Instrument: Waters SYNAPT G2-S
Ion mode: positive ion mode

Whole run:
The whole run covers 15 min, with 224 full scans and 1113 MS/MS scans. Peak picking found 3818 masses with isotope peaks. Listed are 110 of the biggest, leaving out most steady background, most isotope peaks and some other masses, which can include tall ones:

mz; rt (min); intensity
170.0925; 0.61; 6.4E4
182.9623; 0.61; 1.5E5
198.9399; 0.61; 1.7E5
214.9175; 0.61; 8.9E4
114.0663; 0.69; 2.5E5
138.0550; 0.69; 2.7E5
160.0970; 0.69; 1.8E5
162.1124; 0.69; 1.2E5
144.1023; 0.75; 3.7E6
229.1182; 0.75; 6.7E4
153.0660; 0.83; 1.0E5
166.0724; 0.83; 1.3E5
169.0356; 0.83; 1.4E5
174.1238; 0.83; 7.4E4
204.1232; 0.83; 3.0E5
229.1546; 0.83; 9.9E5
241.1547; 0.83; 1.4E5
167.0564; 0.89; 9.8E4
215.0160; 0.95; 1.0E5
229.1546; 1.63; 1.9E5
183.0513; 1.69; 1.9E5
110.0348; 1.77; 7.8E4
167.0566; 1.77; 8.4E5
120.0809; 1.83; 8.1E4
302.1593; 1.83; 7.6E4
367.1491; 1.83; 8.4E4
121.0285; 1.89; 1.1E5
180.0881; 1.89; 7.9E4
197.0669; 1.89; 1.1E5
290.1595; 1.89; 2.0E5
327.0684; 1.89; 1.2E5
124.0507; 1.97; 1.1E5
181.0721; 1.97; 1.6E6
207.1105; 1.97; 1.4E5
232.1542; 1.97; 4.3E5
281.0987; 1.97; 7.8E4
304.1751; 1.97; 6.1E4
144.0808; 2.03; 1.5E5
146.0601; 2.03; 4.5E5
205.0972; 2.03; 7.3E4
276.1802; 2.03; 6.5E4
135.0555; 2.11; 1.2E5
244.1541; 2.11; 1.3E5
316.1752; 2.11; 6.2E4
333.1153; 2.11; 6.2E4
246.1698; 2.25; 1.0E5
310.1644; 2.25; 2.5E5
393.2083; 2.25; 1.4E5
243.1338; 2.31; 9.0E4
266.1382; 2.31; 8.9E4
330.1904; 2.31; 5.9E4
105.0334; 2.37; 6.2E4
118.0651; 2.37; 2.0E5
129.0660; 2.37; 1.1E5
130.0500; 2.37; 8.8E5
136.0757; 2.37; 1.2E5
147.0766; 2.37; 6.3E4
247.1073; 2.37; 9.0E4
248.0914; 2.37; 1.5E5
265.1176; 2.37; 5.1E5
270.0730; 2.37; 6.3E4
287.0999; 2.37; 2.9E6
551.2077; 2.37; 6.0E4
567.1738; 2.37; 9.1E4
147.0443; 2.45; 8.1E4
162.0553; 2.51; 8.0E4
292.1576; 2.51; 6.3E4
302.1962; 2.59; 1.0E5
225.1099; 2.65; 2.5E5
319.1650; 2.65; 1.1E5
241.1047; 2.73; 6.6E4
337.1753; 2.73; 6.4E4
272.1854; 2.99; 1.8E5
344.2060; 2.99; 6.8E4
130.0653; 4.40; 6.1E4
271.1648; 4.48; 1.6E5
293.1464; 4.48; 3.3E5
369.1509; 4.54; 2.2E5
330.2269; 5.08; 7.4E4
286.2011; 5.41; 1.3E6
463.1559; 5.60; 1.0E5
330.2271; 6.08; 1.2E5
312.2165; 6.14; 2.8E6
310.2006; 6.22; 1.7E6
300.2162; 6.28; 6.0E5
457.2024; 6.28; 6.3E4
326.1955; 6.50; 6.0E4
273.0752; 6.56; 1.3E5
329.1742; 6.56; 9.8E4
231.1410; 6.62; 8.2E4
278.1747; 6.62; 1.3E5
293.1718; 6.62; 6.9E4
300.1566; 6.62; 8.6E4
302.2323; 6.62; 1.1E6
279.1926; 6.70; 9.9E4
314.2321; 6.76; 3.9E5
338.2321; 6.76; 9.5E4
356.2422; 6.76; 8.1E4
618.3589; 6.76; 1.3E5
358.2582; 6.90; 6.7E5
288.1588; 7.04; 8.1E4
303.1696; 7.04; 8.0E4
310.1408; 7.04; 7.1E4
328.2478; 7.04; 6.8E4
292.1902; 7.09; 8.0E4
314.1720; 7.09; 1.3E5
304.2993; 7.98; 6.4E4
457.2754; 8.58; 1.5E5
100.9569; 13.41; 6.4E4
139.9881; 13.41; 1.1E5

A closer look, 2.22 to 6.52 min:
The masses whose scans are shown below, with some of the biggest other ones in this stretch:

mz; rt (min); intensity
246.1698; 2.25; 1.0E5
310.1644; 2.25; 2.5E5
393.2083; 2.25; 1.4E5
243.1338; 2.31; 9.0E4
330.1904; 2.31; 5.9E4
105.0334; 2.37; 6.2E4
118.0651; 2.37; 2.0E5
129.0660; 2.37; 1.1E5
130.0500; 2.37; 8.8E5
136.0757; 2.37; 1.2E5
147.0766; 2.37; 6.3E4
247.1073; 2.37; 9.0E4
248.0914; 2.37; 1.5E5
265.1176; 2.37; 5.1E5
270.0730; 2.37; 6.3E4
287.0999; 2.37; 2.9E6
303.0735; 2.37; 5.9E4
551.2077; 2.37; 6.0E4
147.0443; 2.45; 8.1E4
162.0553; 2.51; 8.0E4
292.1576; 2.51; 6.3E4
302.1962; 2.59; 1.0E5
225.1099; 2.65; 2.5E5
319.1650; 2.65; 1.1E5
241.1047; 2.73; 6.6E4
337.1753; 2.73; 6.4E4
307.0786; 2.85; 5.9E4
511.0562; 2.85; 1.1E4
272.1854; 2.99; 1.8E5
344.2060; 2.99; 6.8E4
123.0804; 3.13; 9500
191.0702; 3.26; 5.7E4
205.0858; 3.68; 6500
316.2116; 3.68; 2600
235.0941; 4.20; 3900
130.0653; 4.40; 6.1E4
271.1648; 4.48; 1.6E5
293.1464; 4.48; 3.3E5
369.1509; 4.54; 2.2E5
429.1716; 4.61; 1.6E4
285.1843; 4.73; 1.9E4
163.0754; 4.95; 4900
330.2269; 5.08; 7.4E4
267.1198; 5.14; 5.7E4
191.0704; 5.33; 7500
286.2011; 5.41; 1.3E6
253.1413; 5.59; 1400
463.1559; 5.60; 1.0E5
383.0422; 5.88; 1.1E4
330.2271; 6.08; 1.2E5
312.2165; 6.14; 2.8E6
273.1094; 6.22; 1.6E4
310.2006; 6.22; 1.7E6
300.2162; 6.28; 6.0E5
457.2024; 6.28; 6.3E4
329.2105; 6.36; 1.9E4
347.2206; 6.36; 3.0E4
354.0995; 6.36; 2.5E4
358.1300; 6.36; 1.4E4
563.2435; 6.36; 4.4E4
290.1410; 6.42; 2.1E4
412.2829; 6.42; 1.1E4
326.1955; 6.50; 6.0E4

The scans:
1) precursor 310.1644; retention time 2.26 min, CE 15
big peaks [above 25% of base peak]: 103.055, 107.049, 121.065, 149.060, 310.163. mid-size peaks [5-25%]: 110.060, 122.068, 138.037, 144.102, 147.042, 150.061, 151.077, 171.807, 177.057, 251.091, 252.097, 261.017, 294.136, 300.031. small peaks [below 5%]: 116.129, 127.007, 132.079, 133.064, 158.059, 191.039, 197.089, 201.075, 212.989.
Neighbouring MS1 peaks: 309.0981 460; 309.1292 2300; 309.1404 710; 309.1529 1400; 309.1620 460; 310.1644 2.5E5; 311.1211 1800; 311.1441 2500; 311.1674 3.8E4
The ion is C16H24NO5+. Estimated probability 0.96.
Peak assignments: m/z 103.055 C8H7+ | m/z 107.049 C7H7O+ | m/z 110.060 C6H8NO+ | m/z 121.065 C8H9O+ | m/z 133.064 C9H9O+ | m/z 144.102 C7H14NO2+ | m/z 149.060 C9H9O2+ | m/z 158.059 C10H8NO+ | m/z 201.075 C9H13O5+ | m/z 251.091 C13H15O5+ | m/z 294.136 C15H20NO5+ | m/z 310.163 C16H24NO5+ (precursor)

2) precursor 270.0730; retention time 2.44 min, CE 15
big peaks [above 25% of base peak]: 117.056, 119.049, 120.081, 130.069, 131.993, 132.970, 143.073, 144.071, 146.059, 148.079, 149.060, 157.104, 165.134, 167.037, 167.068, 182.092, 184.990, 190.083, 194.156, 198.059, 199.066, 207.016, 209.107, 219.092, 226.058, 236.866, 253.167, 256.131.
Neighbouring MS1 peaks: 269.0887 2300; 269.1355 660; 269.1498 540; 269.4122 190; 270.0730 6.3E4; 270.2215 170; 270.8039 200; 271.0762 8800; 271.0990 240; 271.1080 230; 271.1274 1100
The ion is C13H13NNaO4+. This ion alone may not settle the call. Some main peaks are unassigned, so the spectrum may be mixed.

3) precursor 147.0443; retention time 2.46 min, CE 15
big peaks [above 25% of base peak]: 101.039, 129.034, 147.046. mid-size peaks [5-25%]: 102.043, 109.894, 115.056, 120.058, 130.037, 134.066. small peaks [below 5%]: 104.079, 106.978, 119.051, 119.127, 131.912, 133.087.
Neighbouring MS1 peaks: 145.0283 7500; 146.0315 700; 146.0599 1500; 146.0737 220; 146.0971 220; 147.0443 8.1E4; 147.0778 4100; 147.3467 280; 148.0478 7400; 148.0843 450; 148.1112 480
The ion is C9H7O2+. Estimated probability 0.97.
Peak assignments: m/z 101.039 C8H5+ | m/z 129.034 C9H5O+ | m/z 147.046 C9H7O2+ (precursor)

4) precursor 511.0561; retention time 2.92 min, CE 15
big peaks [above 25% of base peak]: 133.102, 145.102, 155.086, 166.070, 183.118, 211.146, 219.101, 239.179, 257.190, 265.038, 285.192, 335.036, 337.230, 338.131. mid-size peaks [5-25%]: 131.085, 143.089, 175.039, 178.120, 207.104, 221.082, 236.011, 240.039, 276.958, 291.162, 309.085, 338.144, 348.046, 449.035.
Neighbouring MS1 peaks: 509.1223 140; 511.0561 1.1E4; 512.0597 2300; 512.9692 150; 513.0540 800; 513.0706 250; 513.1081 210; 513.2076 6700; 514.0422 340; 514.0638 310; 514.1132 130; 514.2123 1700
Small ions: 155.086 C12H11+, 145.102 C11H13+, 133.102 C10H13+.

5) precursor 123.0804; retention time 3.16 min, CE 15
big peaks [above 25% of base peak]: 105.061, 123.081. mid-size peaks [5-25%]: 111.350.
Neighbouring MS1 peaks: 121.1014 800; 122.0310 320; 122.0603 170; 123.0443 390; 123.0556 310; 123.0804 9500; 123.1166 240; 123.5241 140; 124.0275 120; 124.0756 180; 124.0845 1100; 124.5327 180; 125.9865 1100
The ion is C8H11O+. Possibly formed in the source.

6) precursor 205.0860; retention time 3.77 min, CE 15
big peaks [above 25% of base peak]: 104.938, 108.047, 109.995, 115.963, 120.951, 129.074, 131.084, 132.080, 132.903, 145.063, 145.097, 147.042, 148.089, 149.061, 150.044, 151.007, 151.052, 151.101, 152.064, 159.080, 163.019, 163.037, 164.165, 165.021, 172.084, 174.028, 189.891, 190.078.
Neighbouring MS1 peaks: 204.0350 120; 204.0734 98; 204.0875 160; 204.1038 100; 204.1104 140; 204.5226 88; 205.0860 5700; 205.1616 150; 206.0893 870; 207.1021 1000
Ion formula probably C12H13O3+. This scan alone may not settle the call. Some main peaks are unassigned, so the spectrum may be mixed.

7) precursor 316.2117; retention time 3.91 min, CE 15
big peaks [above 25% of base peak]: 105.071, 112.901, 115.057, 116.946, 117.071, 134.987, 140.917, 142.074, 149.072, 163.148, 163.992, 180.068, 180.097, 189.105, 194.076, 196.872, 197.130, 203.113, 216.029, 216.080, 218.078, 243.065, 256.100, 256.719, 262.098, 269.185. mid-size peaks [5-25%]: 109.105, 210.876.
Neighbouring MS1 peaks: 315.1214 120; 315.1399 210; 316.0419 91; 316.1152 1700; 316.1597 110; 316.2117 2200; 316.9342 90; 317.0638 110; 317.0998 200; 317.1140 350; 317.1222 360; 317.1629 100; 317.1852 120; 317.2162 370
Small ions: 105.071 C8H9+. The spectrum may be mixed.

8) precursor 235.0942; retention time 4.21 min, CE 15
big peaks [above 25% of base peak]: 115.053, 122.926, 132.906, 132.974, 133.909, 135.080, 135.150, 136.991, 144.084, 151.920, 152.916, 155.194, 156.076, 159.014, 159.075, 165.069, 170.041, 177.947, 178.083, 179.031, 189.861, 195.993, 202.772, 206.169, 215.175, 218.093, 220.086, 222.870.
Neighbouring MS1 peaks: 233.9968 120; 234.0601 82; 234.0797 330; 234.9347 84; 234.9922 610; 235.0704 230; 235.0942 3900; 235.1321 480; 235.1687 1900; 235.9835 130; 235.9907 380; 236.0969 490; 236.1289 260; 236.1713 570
Ion formula probably C13H15O4+. This spectrum alone may not be enough to confirm it. Some main peaks are unassigned, so the spectrum may be mixed. The spectrum may be mixed.

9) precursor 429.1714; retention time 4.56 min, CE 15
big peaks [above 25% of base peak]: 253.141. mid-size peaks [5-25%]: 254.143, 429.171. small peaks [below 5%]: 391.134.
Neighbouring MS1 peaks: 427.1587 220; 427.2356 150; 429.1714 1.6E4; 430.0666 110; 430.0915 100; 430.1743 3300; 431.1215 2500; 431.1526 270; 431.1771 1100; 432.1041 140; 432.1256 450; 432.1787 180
The ion is C18H30NaO10+. Estimated probability 0.98.
Peak assignments: m/z 253.141 C12H22NaO4+ | m/z 429.171 C18H30NaO10+ (precursor)

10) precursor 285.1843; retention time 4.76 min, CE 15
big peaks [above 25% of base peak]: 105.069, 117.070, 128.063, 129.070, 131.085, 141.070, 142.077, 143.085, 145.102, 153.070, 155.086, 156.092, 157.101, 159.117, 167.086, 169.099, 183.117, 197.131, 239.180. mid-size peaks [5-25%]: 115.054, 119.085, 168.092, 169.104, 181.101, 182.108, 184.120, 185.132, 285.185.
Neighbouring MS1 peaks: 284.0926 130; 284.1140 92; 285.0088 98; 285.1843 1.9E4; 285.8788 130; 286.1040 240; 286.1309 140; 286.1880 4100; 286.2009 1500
The ion is C19H25O2+. Estimated probability 1.00.
Peak assignments: m/z 105.069 C8H9+ | m/z 115.054 C9H7+ | m/z 117.070 C9H9+ | m/z 119.085 C9H11+ | m/z 129.070 C10H9+ | m/z 131.085 C10H11+ | m/z 141.070 C11H9+ | m/z 143.085 C11H11+ | m/z 145.102 C11H13+ | m/z 153.070 C12H9+ | m/z 155.086 C12H11+ | m/z 157.101 C12H13+ | m/z 159.117 C12H15+ | m/z 167.086 C13H11+ | m/z 181.101 C14H13+ | m/z 183.117 C14H15+ | m/z 185.132 C14H17+ | m/z 197.131 C15H17+ | m/z 239.180 C18H23+ | m/z 285.185 C19H25O2+ (precursor)

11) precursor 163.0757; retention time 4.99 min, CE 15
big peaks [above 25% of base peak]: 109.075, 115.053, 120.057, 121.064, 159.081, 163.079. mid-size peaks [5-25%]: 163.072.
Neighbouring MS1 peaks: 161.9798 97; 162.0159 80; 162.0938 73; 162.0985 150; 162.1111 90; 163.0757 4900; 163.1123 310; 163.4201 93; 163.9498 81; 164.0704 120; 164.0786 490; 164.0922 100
The ion is C10H11O2+. Estimated probability 0.97.
Peak assignments: m/z 121.064 C8H9O+
Possible structures for C10H10O2 [M+H]+ (probability): 4-acetyl-4-ethenylcyclohexa-2,5-dien-1-one, C=CC1(C(C)=O)C=CC(=O)C=C1 28% | 4-ethenyl-3-methoxybenzaldehyde, C=Cc1ccc(C=O)cc1OC 12% | 1,4-Diacetylbenzene, CC(=O)c1ccc(C(C)=O)cc1 7% | 3,4-dihydronaphthalene-2,6-diol, OC1=Cc2ccc(O)cc2CC1 4% | none of these 49%

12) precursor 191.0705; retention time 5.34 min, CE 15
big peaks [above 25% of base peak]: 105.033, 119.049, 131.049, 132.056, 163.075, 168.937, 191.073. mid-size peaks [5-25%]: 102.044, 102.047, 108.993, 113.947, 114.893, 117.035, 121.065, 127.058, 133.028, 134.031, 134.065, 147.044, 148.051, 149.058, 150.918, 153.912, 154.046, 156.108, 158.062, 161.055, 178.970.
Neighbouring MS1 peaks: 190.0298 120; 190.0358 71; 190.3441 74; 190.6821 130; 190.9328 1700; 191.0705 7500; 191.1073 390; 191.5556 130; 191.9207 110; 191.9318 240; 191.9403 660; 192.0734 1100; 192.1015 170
The ion is C11H11O3+. Estimated probability 0.98.
Peak assignments: m/z 105.033 C7H5O+ | m/z 119.049 C8H7O+ | m/z 121.065 C8H9O+ | m/z 131.049 C9H7O+ | m/z 133.028 C8H5O2+ | m/z 147.044 C9H7O2+ | m/z 163.075 C10H11O2+

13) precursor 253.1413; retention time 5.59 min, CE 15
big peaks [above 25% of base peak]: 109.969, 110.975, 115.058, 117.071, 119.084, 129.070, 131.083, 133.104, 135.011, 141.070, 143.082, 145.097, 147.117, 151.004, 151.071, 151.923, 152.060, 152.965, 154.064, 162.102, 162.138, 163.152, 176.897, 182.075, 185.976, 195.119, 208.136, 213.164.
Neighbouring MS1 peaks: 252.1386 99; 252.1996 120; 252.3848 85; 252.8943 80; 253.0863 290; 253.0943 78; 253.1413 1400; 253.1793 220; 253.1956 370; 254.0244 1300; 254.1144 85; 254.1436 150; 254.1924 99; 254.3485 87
Ion formula probably C14H21O4+. Possibly formed in the source. Some main peaks are unassigned, so the spectrum may be mixed. The spectrum may be mixed.

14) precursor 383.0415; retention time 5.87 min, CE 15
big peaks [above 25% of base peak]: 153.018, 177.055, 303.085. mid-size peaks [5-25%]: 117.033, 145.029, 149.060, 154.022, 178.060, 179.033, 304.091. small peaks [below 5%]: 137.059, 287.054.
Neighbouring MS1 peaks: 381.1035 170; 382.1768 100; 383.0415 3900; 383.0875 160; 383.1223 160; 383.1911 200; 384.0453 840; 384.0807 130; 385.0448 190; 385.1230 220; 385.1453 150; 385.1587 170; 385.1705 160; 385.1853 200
C16H15O9S+; most likely C16H14O9S as [M+H]+. No structure assigned. Estimated probability 0.99.
Peak assignments: m/z 117.033 C8H5O+ | m/z 137.059 C8H9O2+ | m/z 145.029 C9H5O2+ | m/z 149.060 C9H9O2+ | m/z 153.018 C7H5O4+ | m/z 177.055 C10H9O3+ | m/z 179.033 C9H7O4+ | m/z 303.085 C16H15O6+
Possible structures for C16H14O9S [M+H]+ (probability): Hesperetin 7-sulfate, COc1ccc(C2CC(=O)c3c(O)cc(OS(=O)(=O)O)cc3O2)cc1O 9% | COc1cc(C2CC(=O)c3c(O)cc(OS(=O)(=O)O)cc3O2)ccc1O 4% | none of these 87%

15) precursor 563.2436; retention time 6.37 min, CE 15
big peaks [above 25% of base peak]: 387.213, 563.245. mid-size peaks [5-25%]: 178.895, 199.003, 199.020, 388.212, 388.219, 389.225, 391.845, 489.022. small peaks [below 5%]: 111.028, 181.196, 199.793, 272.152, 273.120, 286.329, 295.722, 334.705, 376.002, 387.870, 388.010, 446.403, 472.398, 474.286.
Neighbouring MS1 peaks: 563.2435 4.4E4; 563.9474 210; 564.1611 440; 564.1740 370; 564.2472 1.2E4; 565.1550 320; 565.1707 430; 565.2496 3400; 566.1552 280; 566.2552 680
C27H40NaO11+; most likely C27H40O11 as [M+Na]+. No structure assigned. This scan alone may not settle the call. Estimated probability 0.92.
Peak assignments: m/z 199.020 C6H8NaO6+ | m/z 387.213 C21H32NaO5+ | m/z 563.245 C27H40NaO11+ (precursor)
Possible structures for C27H40O11 [M+Na]+ (probability): Tetrahydroaldosterone-3-glucuronide, CC12CCC(OC3OC(C(=O)O)C(O)C(O)C3O)CC1CCC1C2C2CC3(C(O)O2)C(C(=O)CO)CCC13 15% | CC12CCC(O)CC1CCC1C2C(=O)CC2(C)C1CCC2(O)C(=O)COC1OC(C(=O)O)C(O)C(O)C1O 11% | none of these 74%

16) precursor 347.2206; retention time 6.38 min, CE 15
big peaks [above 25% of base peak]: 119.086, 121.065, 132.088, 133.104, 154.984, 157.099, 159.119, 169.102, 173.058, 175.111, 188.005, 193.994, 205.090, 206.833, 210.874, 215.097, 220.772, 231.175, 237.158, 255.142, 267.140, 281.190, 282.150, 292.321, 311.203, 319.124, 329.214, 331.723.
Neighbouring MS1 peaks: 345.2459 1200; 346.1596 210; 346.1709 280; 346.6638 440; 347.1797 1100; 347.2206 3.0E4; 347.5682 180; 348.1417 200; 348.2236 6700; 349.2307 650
Ion formula probably C21H31O4+. Some main peaks are unassigned, so the spectrum may be mixed.

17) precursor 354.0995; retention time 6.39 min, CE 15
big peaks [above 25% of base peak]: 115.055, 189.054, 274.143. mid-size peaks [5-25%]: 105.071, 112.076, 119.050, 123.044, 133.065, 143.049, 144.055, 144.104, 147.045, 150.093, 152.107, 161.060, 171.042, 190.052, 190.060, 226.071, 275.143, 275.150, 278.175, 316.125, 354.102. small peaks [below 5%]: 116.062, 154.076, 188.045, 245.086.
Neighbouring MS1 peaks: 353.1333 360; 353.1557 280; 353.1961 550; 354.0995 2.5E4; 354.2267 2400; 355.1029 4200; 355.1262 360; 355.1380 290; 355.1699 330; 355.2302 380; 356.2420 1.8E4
Ion formula probably C16H20NO6S+. Estimated probability 0.60.
Peak assignments: m/z 105.071 C8H9+ | m/z 112.076 C6H10NO+ | m/z 115.055 C9H7+ | m/z 119.050 C8H7O+ | m/z 123.044 C7H7O2+ | m/z 133.065 C9H9O+ | m/z 143.049 C10H7O+ | m/z 147.045 C9H7O2+ | m/z 150.093 C9H12NO+ | m/z 152.107 C9H14NO+ | m/z 161.060 C10H9O2+ | m/z 189.054 C11H9O3+ | m/z 190.052 C10H8NO3+ | m/z 226.071 C10H12NO5+ | m/z 245.086 C11H17O4S+ | m/z 274.143 C16H20NO3+ | m/z 354.102 C16H20NO6S+ (precursor)

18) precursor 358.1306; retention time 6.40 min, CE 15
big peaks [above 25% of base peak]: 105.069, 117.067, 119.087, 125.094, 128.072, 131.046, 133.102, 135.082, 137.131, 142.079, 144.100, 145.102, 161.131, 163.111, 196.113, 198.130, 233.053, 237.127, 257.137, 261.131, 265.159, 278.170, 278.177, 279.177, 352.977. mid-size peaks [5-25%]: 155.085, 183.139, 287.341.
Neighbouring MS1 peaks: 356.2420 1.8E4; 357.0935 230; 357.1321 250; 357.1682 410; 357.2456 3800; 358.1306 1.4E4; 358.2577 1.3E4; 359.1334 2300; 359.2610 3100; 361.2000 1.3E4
Small ions: 145.102 C11H13+, 133.102 C10H13+, 119.087 C9H11+. The spectrum may be mixed.

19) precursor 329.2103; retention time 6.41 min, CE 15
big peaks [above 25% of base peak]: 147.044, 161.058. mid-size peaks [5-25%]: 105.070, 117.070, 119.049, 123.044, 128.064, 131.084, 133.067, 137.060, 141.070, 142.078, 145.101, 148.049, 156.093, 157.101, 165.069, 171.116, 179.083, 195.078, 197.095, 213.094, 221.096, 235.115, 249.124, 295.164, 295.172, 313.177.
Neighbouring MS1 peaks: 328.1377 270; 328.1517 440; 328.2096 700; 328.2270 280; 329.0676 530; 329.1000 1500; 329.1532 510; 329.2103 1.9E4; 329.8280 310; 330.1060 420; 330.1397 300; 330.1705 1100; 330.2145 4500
Ion formula probably C21H29O3+. Estimated probability 0.83.
Peak assignments: m/z 105.070 C8H9+ | m/z 117.070 C9H9+ | m/z 119.049 C8H7O+ | m/z 123.044 C7H7O2+ | m/z 137.060 C8H9O2+ | m/z 141.070 C11H9+ | m/z 145.101 C11H13+ | m/z 147.044 C9H7O2+ | m/z 157.101 C12H13+ | m/z 161.058 C10H9O2+ | m/z 165.069 C13H9+ | m/z 171.116 C13H15+ | m/z 197.095 C14H13O+ | m/z 295.172 C20H23O2+ | m/z 313.177 C20H25O3+

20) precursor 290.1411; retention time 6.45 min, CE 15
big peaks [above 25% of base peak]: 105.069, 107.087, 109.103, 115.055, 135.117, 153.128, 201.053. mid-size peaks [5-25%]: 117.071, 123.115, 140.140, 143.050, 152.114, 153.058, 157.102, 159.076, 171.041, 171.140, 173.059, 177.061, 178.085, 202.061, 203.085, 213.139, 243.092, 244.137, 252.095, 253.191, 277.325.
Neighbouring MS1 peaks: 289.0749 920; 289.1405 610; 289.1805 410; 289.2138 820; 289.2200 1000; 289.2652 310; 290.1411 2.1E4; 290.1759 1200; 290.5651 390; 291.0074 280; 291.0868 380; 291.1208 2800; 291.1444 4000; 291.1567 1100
Ion formula probably C16H20NO4+. This scan alone may not settle the call. Estimated probability 0.73.
Peak assignments: m/z 105.069 C8H9+ | m/z 107.087 C8H11+ | m/z 115.055 C9H7+ | m/z 117.071 C9H9+ | m/z 135.117 C10H15+ | m/z 143.050 C10H7O+ | m/z 153.128 C10H17O+ | m/z 157.102 C12H13+ | m/z 173.059 C11H9O2+ | m/z 201.053 C12H9O3+

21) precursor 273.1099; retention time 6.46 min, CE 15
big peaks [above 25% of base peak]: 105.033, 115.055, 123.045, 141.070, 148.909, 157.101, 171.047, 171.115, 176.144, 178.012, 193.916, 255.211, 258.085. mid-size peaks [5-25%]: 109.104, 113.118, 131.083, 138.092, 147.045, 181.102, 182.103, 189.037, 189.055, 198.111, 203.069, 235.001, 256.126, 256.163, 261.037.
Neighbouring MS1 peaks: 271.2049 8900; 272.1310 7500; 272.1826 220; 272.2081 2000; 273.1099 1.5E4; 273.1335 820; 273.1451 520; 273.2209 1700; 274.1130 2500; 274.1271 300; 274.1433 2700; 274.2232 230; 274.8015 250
The ion is C14H18NaO4+. This ion alone may not settle the call. Some main peaks are unassigned, so the spectrum may be mixed.

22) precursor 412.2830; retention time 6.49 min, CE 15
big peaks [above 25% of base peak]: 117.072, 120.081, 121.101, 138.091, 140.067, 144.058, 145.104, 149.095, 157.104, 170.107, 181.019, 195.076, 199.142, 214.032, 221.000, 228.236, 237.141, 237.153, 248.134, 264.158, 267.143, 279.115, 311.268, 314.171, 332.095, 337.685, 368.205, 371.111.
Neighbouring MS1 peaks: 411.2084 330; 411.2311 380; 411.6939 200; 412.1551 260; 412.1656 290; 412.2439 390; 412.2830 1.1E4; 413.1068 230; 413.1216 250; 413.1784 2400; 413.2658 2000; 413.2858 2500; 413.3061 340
Ion formula probably C26H38NO3+. This scan alone may not settle the call. Some main peaks are unassigned, so the spectrum may be mixed.

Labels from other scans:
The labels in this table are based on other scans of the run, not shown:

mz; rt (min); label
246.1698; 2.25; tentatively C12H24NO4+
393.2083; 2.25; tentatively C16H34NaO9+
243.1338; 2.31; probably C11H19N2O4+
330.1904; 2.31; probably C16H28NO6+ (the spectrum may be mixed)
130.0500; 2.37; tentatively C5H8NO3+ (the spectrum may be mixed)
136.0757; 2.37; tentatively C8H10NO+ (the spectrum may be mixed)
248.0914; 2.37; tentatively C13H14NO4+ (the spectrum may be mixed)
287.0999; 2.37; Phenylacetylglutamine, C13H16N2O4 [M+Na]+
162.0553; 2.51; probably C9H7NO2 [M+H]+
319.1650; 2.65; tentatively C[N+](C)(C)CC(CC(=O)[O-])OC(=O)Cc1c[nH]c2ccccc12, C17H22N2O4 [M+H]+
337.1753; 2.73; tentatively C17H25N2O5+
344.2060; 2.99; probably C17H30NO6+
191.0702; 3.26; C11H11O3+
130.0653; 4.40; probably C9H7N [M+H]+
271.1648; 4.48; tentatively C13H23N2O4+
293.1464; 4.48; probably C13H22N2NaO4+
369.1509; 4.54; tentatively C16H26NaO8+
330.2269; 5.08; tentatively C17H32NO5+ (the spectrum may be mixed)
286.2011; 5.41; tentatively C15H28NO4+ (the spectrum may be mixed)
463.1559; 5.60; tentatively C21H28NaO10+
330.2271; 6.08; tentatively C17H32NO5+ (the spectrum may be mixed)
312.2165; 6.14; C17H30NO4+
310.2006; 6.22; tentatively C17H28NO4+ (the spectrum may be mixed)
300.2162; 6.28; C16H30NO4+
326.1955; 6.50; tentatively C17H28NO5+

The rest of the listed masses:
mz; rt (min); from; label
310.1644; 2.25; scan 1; C16H24NO5+
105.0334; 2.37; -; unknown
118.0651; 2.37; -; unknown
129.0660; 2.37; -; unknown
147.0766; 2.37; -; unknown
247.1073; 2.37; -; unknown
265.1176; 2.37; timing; probably [M+H]+ of the molecule that gives 287.0999 (Phenylacetylglutamine)
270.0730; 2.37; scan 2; probably C13H13NNaO4+ (the spectrum may be mixed)
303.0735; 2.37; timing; probably [M+K]+ of the molecule that gives 287.0999 (Phenylacetylglutamine)
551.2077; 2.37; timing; probably [2M+Na]+ of the molecule that gives 287.0999 (Phenylacetylglutamine)
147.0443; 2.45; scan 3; C9H7O2+
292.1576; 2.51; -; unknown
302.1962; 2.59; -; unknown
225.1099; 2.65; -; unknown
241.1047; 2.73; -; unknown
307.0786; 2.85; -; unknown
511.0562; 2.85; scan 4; unknown
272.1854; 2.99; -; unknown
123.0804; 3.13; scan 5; probably C8H11O+
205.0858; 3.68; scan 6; tentatively C12H13O3+ (the spectrum may be mixed)
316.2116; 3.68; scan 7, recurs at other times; unknown (perhaps background, or a peak's tail)
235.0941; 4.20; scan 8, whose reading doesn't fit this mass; unknown
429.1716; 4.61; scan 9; C18H30NaO10+
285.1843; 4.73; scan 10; C19H25O2+
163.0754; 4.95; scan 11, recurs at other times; C10H11O2+ (perhaps background, or a peak's tail)
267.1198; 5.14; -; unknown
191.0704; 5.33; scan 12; C11H11O3+
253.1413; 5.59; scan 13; tentatively C14H21O4+ (the spectrum may be mixed)
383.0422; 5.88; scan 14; probably C16H14O9S [M+H]+
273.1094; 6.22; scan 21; probably C14H18NaO4+ (the spectrum may be mixed)
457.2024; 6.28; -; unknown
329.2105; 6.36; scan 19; tentatively C21H29O3+
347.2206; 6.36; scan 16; tentatively C21H31O4+ (the spectrum may be mixed)
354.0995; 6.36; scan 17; tentatively C16H20NO6S+
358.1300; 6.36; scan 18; unknown
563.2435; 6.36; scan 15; probably C27H40O11 [M+Na]+
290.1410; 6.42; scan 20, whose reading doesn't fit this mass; unknown
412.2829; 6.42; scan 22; tentatively C26H38NO3+ (the spectrum may be mixed)

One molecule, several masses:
- At 2.37 min, 4 masses probably come from one molecule, Phenylacetylglutamine (C13H16N2O4): 287.0999 [M+Na]+, 265.1176 [M+H]+, 303.0735 [M+K]+ and 551.2077 [2M+Na]+.